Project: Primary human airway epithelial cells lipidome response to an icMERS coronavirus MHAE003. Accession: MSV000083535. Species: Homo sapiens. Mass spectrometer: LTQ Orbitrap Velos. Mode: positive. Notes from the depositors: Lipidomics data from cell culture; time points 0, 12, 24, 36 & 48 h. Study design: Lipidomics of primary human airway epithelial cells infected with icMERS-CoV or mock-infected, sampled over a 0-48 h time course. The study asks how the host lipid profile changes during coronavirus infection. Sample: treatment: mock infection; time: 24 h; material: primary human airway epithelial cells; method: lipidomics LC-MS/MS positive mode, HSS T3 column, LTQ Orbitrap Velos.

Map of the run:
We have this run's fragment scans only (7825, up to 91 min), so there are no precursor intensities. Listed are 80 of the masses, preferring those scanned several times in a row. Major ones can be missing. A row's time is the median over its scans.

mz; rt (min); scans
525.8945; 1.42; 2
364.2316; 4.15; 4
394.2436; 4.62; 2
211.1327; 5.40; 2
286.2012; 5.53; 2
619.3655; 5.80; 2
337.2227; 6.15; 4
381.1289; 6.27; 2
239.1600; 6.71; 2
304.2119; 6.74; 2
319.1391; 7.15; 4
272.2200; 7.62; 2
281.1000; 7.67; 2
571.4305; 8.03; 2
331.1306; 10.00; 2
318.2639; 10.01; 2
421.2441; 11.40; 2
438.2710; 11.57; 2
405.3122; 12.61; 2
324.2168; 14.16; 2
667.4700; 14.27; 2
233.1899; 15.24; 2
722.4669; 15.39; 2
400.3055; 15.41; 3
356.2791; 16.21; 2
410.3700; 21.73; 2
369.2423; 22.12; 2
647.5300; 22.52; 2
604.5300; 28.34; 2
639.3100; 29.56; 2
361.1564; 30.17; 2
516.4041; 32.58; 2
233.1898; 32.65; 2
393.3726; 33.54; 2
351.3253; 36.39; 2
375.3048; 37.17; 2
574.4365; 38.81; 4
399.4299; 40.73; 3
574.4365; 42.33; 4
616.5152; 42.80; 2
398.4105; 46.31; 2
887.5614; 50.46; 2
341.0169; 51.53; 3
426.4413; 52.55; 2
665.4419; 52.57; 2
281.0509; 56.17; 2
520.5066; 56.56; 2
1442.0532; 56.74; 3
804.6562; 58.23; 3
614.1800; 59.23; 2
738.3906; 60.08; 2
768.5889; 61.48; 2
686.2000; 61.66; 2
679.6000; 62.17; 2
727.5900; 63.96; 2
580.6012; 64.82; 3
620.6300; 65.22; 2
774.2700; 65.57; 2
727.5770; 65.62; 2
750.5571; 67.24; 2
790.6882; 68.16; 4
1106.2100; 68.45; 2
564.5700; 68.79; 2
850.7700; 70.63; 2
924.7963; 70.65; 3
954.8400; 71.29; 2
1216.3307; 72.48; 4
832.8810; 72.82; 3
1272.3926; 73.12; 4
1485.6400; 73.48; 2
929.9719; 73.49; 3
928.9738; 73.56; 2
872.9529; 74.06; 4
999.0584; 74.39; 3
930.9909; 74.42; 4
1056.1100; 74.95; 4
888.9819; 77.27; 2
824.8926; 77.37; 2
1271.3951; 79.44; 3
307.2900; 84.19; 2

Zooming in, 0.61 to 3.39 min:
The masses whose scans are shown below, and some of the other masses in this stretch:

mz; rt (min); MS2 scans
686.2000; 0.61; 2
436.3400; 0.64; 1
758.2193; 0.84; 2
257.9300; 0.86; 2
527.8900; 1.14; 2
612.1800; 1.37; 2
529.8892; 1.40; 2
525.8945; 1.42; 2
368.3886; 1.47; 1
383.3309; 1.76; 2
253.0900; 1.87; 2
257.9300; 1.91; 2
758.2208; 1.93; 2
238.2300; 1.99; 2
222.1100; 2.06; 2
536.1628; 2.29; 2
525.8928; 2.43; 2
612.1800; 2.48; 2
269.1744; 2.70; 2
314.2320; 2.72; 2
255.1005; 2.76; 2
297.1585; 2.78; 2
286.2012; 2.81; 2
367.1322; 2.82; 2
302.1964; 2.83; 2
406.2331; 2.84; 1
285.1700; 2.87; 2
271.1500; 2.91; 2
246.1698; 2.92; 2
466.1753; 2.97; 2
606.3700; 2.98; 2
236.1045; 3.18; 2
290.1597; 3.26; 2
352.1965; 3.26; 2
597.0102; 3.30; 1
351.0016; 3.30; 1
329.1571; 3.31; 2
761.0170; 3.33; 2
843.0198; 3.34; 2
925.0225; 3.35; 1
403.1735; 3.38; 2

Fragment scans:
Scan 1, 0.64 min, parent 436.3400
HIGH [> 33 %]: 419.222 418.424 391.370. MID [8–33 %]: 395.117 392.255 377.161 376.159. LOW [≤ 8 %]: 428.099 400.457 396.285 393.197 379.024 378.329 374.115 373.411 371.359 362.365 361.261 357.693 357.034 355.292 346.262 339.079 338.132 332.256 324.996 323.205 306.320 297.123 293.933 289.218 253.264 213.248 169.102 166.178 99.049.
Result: Best ion formula, uncertain: C26H46NO4+. Much of the strong signal is not assigned to this ion.

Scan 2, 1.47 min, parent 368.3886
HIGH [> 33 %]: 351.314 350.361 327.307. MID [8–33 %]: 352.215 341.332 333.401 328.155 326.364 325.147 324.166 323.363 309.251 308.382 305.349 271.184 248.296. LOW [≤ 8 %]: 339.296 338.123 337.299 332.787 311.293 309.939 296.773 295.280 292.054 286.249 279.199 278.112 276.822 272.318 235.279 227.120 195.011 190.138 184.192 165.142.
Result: Best ion formula, uncertain: C24H50NO+. This scan alone may not settle the call. Much of the strong signal is not assigned to this ion.

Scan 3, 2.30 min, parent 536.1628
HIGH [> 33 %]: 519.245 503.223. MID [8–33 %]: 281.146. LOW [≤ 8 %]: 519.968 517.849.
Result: Reads as siloxane background ion. This scan alone may not settle the call.

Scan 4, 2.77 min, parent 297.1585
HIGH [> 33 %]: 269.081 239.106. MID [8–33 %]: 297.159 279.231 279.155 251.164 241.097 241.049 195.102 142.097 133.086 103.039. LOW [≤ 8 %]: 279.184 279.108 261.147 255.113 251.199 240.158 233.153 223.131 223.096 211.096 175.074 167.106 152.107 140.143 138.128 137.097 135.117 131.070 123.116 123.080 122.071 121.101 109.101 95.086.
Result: Ion C18H21N2O2+, likely [M+H]+ of C18H20N2O2; structure open.

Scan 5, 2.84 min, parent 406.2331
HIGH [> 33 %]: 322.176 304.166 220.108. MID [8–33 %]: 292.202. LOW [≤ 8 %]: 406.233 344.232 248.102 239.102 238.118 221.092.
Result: Candidate ion formulas, none certain: C21H32N3O5+, score 0.30.

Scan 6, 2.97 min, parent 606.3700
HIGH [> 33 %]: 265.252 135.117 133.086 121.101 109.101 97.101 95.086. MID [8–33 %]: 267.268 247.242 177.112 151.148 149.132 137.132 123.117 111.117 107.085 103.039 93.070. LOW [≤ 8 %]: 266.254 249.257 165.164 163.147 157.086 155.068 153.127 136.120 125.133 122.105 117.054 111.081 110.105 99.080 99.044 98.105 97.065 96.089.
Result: By mass alone: 165.164 C12H21+, 163.147 C12H19+, 151.148 C11H19+, 149.132 C11H17+, 137.132 C10H17+, 135.117 C10H15+, 123.117 C9H15+, 121.101 C9H13+, 111.117 C8H15+, 109.101 C8H13+, 107.085 C8H11+, 103.039 C4H7O3+, 97.101 C7H13+, 95.086 C7H11+, 93.070 C7H9+.

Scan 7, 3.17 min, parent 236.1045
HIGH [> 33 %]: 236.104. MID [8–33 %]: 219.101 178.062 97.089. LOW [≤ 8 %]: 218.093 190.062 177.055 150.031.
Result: Candidate ion formulas, none certain: C14H15NNaO+, score 0.10.

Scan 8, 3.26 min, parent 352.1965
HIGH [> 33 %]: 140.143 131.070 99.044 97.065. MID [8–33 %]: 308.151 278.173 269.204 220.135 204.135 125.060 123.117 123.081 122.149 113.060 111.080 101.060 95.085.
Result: The ion is C15H30NO8+. This scan alone may not settle the call.
Assigned peaks:
  220.135: C13H18NO2+
  131.070: C6H11O3+
  125.060: C7H9O2+
  123.117: C9H15+
  123.081: C8H11O+
  113.060: C6H9O2+
  111.080: C7H11O+
  101.060: C5H9O2+
  99.044: C5H7O2+
  97.065: C6H9O+
  95.085: C7H11+

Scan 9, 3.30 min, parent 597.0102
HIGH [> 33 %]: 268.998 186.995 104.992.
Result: Probably not a sample metabolite as such: salt cluster ion, C14H21O14Na8+.

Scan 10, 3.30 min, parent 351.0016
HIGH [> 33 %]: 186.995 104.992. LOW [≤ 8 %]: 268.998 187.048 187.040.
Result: Probably not a sample metabolite as such: salt cluster ion, C8H12O8Na5+.

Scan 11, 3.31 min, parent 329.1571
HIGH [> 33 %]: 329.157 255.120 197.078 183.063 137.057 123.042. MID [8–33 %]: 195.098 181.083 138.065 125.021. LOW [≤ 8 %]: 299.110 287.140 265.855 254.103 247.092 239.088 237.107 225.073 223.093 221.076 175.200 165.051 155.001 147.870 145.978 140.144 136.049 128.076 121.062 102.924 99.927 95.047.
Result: Ion C14H26NaO7+, likely [M+Na]+ of C14H26O7; structure open.
Assigned peaks:
  329.157: C14H26NaO7+ (precursor)
  255.120: C11H20NaO5+ loss of C3H6O2
  239.088: C10H16NaO5+ loss of C4H10O2
  197.078: C8H14NaO4+
  195.098: C9H16NaO3+
  183.063: C7H12NaO4+
  181.083: C8H14NaO3+
  165.051: C7H10NaO3+
  137.057: C6H10NaO2+
  125.021: C4H6NaO3+
  123.042: C5H8NaO2+

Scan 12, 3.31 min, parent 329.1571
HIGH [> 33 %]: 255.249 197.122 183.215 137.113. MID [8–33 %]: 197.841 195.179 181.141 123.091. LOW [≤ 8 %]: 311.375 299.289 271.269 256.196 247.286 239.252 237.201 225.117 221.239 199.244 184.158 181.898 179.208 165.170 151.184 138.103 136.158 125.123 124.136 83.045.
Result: Best ion formula, uncertain: C14H26NaO7+. This scan alone may not settle the call. Much of the strong signal is not assigned to this ion.

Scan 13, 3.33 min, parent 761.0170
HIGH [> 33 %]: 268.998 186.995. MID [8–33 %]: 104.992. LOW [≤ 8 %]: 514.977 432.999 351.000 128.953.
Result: Probably not a sample metabolite as such: salt cluster ion, C18H27O18Na10+.

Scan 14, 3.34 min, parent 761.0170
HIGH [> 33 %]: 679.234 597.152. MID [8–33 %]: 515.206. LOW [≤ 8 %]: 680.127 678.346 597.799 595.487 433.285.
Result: Probably not a sample metabolite as such: salt cluster ion, C18H27O18Na10+. This scan alone may not settle the call.

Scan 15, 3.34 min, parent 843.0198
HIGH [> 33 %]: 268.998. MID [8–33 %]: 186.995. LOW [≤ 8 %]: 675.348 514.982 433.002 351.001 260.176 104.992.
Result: Probably not a sample metabolite as such: salt cluster ion, C20H30O20Na11+.

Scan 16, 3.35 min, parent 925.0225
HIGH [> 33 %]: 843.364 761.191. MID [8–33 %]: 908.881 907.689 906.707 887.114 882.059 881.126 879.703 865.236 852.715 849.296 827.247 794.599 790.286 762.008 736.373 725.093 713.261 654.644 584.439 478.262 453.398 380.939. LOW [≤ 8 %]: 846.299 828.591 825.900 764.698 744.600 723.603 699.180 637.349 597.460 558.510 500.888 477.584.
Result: Probably not a sample metabolite as such: salt cluster ion, C22H33O22Na12+. This scan alone may not settle the call.

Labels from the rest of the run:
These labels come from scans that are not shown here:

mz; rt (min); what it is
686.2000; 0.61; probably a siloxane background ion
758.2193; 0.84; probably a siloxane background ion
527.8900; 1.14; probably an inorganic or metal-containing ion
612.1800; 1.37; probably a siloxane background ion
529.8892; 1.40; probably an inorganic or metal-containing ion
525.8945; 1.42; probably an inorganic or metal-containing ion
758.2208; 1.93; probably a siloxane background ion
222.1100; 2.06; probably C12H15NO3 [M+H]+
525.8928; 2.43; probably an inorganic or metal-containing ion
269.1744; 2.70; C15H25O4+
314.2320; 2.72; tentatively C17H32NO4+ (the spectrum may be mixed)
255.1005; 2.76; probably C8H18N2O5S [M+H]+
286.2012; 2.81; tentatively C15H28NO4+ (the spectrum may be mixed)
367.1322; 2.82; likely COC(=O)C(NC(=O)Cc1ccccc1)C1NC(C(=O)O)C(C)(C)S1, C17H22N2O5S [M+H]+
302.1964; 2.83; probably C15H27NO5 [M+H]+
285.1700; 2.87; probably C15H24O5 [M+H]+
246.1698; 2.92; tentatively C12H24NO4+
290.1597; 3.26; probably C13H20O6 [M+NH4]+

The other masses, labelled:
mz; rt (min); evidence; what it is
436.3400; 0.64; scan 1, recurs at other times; tentatively C26H46NO4+ (the spectrum may be mixed) (perhaps background, or a peak's tail)
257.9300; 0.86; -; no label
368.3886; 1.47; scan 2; tentatively C24H50NO+ (the spectrum may be mixed)
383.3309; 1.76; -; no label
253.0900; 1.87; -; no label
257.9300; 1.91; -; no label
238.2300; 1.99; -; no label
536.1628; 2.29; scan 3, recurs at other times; probably a siloxane background ion (perhaps background, or a peak's tail)
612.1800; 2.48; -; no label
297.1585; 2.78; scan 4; probably C18H20N2O2 [M+H]+
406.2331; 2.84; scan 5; no label
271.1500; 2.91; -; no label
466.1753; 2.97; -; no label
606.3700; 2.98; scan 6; no label
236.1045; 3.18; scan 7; no label
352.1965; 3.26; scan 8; probably C15H30NO8+
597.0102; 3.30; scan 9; probably a salt cluster ion
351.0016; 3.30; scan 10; probably a salt cluster ion
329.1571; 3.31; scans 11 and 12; probably C14H26O7 [M+Na]+
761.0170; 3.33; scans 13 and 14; probably a salt cluster ion
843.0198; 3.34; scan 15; probably a salt cluster ion
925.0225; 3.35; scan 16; probably a salt cluster ion
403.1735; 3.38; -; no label